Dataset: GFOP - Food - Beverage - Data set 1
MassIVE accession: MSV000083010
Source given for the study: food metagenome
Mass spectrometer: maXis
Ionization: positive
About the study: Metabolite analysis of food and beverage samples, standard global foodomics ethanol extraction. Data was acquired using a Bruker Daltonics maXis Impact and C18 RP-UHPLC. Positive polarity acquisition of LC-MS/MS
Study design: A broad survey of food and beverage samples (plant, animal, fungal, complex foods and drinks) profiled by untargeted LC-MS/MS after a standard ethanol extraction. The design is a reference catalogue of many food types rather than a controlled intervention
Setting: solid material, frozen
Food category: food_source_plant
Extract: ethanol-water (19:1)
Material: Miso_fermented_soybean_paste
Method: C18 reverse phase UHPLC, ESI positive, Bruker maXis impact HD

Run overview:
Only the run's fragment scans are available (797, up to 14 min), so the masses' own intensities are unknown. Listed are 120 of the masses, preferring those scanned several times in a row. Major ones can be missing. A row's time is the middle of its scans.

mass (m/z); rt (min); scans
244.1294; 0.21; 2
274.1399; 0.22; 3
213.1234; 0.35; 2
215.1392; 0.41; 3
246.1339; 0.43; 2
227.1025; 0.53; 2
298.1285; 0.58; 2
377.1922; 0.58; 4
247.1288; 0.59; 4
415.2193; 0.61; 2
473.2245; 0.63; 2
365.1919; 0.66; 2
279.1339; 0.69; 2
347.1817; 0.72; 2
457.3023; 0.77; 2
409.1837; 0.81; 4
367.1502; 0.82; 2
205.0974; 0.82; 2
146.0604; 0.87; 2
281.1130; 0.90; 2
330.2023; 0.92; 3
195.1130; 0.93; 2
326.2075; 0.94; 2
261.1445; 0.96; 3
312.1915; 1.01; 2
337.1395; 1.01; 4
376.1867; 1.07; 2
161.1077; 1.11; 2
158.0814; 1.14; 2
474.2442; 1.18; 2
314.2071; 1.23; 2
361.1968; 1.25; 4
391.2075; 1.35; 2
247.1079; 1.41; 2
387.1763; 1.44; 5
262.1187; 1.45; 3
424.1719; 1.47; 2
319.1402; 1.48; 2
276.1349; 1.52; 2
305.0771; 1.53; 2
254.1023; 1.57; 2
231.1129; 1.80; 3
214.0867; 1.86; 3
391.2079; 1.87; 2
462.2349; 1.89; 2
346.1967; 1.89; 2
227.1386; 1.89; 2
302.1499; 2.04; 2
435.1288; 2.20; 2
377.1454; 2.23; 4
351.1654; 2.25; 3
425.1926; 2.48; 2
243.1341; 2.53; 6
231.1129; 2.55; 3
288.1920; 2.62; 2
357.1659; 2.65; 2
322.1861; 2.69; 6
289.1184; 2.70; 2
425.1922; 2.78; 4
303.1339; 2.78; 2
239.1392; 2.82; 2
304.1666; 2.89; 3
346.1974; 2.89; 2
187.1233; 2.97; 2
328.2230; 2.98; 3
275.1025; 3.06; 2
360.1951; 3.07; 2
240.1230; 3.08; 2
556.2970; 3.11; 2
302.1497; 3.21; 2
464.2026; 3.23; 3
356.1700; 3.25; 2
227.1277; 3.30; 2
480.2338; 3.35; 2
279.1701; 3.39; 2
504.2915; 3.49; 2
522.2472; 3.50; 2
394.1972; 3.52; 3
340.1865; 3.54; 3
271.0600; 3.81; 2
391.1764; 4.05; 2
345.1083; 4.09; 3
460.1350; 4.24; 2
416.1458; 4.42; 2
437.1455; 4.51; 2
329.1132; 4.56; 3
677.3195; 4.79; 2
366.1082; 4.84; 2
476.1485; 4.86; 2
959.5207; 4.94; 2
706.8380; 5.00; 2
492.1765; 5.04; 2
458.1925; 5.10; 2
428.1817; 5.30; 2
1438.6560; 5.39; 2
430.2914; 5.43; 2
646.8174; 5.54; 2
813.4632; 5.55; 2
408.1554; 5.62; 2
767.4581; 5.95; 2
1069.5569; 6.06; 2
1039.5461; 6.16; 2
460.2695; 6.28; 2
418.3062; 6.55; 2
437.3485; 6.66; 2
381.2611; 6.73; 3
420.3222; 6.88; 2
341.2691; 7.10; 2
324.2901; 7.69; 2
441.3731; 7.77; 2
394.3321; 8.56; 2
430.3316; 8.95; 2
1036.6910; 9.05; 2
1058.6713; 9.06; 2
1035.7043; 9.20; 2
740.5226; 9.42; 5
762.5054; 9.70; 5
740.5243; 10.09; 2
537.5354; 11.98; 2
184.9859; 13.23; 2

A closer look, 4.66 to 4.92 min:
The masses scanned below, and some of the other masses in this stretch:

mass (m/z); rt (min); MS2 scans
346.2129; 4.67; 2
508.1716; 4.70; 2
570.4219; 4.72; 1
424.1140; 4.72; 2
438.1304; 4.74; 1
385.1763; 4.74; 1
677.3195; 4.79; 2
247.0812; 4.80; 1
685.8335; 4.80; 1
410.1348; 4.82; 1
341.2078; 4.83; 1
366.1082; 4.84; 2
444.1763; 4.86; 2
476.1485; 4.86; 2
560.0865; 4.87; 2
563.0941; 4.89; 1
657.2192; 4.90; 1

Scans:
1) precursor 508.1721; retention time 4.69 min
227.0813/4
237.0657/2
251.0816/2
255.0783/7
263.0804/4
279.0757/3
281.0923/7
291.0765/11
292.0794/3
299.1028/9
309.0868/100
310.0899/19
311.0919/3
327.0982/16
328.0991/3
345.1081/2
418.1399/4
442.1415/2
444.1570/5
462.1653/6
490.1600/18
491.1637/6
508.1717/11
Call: Ion C26H26N3O8+, likely [M+H]+ of C26H25N3O8; structure open.
Annotated peaks:
  508.1717: C26H26N3O8+ (precursor)
  444.1570: C25H22N3O5+ loss of CH2O2 + H2O
  418.1399: C23H20N3O5+ loss of C3H6O3
  327.0982: C17H15N2O5+ loss of C9H11NO3
  309.0868: C17H13N2O4+ loss of C9H13NO4
  299.1028: C16H15N2O4+
  291.0765: C17H11N2O3+
  281.0923: C16H13N2O3+

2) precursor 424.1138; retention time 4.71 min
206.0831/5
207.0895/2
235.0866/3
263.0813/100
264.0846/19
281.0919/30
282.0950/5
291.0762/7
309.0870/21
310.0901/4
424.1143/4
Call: Ion C21H18N3O7+, likely [M+H]+ of C21H17N3O7; structure open.
Candidates for C21H17N3O7 [M+H]+, with the chance of each:
  O=C(O)CC(NC(=O)c1cc2c([nH]c3ccccc32)c(-c2ccc(CO)o2)n1)C(=O)O (in silico) 0.17
  none of these 0.83
Annotated peaks:
  424.1143: C21H18N3O7+ (precursor)
  309.0870: C17H13N2O4+ loss of C4H5NO3
  291.0762: C17H11N2O3+ loss of C4H7NO4
  281.0919: C16H13N2O3+ loss of C5H5NO4
  263.0813: C16H11N2O2+ loss of C5H7NO5

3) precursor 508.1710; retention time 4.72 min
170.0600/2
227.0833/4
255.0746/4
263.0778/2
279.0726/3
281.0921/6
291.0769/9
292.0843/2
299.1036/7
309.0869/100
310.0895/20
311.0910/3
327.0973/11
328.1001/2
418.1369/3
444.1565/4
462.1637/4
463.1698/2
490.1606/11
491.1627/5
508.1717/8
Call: Ion C26H26N3O8+, likely [M+H]+ of C26H25N3O8; structure open.
Annotated peaks:
  508.1717: C26H26N3O8+ (precursor)
  490.1606: C26H24N3O7+ loss of H2O
  327.0973: C17H15N2O5+ loss of C9H11NO3
  309.0869: C17H13N2O4+ loss of C9H13NO4
  299.1036: C16H15N2O4+
  291.0769: C17H11N2O3+
  281.0921: C16H13N2O3+

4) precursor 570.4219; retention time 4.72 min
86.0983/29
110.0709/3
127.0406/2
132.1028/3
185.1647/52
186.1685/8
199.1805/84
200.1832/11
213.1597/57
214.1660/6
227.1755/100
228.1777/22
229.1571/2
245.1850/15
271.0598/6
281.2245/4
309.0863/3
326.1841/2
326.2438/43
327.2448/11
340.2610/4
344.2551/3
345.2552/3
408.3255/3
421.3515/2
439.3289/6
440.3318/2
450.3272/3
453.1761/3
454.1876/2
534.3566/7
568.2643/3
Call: Ion C29H56N5O6+, likely [M+H]+ of C29H55N5O6; structure open. Likely class: Carboxylic acids and derivatives.
Annotated peaks:
  439.3289: C23H43N4O4+ loss of C6H13NO2
  340.2610: C18H34N3O3+
  326.2438: C17H32N3O3+
  227.1755: C12H23N2O2+
  213.1597: C11H21N2O2+
  199.1805: C11H23N2O+
  185.1647: C10H21N2O+

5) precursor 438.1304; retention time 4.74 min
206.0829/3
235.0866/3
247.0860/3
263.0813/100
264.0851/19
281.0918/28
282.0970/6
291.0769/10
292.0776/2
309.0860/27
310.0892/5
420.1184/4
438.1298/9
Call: Ion C22H20N3O7+, likely [M+H]+ of C22H19N3O7; structure open.
Candidates for C22H19N3O7 [M+H]+, with the chance of each:
  O=C(O)CCC(NC(=O)c1cc2c([nH]c3ccccc32)c(-c2ccc(CO)o2)n1)C(=O)O (in silico) 0.21
  none of these 0.79
Annotated peaks:
  438.1298: C22H20N3O7+ (precursor)
  309.0860: C14H15NO7+•
  291.0769: C17H11N2O3+ loss of C5H9NO4
  263.0813: C16H11N2O2+ loss of C6H9NO5

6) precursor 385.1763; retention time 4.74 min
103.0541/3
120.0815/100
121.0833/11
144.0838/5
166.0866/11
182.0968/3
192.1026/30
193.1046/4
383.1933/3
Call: Ion C21H25N2O5+, likely [M+H]+ of C21H24N2O5; structure open.
Candidates for C21H24N2O5 [M+H]+, with the chance of each:
  CC(O)C(=O)NC(Cc1ccccc1)C(=O)NC(Cc1ccccc1)C(=O)O (in silico) 0.17
  none of these 0.83
Annotated peaks:
  192.1026: C11H14NO2+ loss of C10H11NO3
  166.0866: C9H12NO2+
  120.0815: C8H10N+

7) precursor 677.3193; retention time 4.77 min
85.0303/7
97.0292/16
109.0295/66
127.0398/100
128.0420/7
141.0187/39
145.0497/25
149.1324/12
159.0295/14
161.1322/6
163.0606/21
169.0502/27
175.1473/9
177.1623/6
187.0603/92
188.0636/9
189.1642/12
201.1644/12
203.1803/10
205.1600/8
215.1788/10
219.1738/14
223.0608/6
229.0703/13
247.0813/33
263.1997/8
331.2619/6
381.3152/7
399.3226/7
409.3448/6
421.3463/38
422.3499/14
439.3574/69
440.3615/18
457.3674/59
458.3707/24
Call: Fragments with one fitting formula: 169.0502 C8H9O4+, 163.0606 C6H11O5+, 159.0295 C6H7O5+, 149.1324 C11H17+, 141.0187 C6H5O4+, 127.0398 C6H7O3+, 97.0292 C5H5O2+. Possible markers: 163.0606 (hexose oxonium).

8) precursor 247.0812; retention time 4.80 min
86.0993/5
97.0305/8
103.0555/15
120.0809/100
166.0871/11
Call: Fragments with one fitting formula: 120.0809 C8H10N+. Possible markers: 120.0809 (phenylalanine immonium).

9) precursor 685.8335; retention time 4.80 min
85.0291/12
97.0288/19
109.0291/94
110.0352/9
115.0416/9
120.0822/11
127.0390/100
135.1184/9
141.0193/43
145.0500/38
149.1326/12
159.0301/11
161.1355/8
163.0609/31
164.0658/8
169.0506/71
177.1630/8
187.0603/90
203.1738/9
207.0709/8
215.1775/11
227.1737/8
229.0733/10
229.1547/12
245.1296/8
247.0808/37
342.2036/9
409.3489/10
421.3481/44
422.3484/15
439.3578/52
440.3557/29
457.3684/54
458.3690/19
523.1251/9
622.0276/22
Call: Fragments with one fitting formula: 163.0609 C6H11O5+, 149.1326 C11H17+, 145.0500 C6H9O4+, 141.0193 C6H5O4+, 127.0390 C6H7O3+, 109.0291 C6H5O2+, 97.0288 C5H5O2+, 85.0291 C4H5O2+. Possible markers: 163.0609 (hexose oxonium).

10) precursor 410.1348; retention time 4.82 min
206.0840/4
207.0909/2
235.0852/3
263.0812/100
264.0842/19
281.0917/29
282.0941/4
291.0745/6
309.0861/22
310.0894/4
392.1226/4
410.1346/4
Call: Ion C21H20N3O6+, likely [M+H]+ of C21H19N3O6; structure open.

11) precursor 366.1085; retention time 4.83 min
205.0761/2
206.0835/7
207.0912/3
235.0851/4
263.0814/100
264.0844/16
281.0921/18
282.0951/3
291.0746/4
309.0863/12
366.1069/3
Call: Ion C19H16N3O5+, likely [M+H]+ of C19H15N3O5; structure open.
Candidates for C19H15N3O5 [M+H]+, with the chance of each:
  O=C(O)CNC(=O)c1cc2c([nH]c3ccccc32)c(-c2ccc(CO)o2)n1 (in silico) 0.18
  none of these 0.82
Annotated peaks:
  366.1069: C19H16N3O5+ (precursor)
  281.0921: C16H13N2O3+ loss of C3H3NO2
  263.0814: C16H11N2O2+ loss of C3H5NO3

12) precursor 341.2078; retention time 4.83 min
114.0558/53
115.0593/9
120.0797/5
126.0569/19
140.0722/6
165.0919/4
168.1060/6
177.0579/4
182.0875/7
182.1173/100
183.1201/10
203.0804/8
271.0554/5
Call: The ion is C20H30NaO3+. Another ion of the same compound would help confirm this. Much of the strong signal is not assigned to this ion.

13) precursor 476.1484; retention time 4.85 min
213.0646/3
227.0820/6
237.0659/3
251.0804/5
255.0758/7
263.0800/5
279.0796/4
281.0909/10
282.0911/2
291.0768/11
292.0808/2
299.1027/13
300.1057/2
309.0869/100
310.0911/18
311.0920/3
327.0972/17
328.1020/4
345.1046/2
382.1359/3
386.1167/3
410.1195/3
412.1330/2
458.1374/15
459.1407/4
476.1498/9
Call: Ion C22H26N3O7S+, likely [M+H]+ of C22H25N3O7S; structure open.
Annotated peaks:
  476.1498: C22H26N3O7S+ (precursor)
  327.0972: C21H15N2S+
  309.0869: C17H13N2O4+ loss of C5H13NO3S
  299.1027: C16H15N2O4+ loss of C6H11NO3S
  291.0768: C17H11N2O3+
  227.0820: C13H11N2O2+

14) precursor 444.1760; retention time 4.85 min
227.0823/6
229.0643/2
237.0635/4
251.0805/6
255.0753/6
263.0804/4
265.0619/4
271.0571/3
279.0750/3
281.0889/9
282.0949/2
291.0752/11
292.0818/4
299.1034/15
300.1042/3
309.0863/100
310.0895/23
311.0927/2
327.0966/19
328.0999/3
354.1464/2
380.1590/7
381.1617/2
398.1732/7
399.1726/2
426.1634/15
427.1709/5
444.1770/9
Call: Ion C22H26N3O7+, likely [M+H]+ of C22H25N3O7; structure open. Likely class: Harmala alkaloids.
Annotated peaks:
  444.1770: C22H26N3O7+ (precursor)
  398.1732: C21H24N3O5+ loss of CH2O2
  309.0863: C14H15NO7+•
  299.1034: C16H15N2O4+ loss of C6H11NO3
  291.0752: C14H13NO6+•
  265.0619: C15H9N2O3+ loss of C7H17NO4
  227.0823: C13H11N2O2+

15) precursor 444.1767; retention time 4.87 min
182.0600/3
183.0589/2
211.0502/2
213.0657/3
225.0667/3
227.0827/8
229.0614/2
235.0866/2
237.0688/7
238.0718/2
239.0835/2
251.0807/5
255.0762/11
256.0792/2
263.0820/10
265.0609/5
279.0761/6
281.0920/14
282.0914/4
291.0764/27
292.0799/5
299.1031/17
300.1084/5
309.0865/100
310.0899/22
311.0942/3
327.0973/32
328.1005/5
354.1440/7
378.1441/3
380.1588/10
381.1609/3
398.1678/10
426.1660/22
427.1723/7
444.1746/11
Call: Ion C22H26N3O7+, likely [M+H]+ of C22H25N3O7; structure open. Likely class: Harmala alkaloids.
Annotated peaks:
  444.1746: C22H26N3O7+ (precursor)
  426.1660: C22H24N3O6+ loss of H2O
  380.1588: C18H24N2O7+•
  327.0973: C17H15N2O5+ loss of C5H11NO2
  309.0865: C14H15NO7+•
  299.1031: C16H15N2O4+ loss of C6H11NO3
  281.0920: C16H13N2O3+ loss of C6H13NO4
  265.0609: C15H9N2O3+ loss of C7H17NO4
  263.0820: C16H11N2O2+ loss of C6H15NO5
  255.0762: C14H11N2O3+ loss of C8H15NO4
  227.0827: C13H11N2O2+

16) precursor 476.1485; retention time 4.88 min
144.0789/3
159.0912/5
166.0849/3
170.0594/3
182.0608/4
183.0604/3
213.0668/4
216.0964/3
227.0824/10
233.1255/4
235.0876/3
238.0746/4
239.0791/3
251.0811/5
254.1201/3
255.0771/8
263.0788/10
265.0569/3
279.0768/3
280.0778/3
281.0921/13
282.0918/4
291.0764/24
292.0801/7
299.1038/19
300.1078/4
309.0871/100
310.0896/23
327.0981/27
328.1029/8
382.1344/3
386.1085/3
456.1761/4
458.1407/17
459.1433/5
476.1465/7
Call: Ion C22H26N3O7S+, likely [M+H]+ of C22H25N3O7S; structure open.
Annotated peaks:
  476.1465: C22H26N3O7S+ (precursor)
  458.1407: C22H24N3O6S+ loss of H2O
  327.0981: C17H15N2O5+ loss of C5H11NO2S
  309.0871: C17H13N2O4+ loss of C5H13NO3S
  299.1038: C16H15N2O4+ loss of C6H11NO3S
  291.0764: C17H11N2O3+
  281.0921: C16H13N2O3+ loss of C6H13NO4S
  255.0771: C14H11N2O3+
  227.0824: C13H11N2O2+

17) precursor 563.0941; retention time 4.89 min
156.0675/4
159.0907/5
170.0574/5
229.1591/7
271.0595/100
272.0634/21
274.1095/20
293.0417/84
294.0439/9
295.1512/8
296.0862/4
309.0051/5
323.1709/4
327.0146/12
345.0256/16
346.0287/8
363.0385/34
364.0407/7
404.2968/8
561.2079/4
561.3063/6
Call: The ion is C30H20NaO10+.

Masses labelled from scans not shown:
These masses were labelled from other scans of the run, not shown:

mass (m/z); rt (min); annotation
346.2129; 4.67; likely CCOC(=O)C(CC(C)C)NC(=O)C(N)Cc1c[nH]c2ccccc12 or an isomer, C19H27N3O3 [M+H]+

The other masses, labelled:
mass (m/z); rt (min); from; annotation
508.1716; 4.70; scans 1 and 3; probably C26H25N3O8 [M+H]+
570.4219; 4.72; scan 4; probably C29H55N5O6 [M+H]+
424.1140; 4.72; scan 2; probably C21H17N3O7 [M+H]+
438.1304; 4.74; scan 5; probably C22H19N3O7 [M+H]+
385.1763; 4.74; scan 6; probably C21H24N2O5 [M+H]+
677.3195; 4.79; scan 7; no label
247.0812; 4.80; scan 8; no label
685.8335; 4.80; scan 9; no label
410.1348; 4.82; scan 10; probably C21H19N3O6 [M+H]+
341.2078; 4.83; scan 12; probably C20H30NaO3+ (the spectrum may be mixed)
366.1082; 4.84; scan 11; probably C19H15N3O5 [M+H]+
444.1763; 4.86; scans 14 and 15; probably C22H25N3O7 [M+H]+
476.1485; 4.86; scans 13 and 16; probably C22H25N3O7S [M+H]+
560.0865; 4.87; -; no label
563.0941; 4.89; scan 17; probably C30H20NaO10+
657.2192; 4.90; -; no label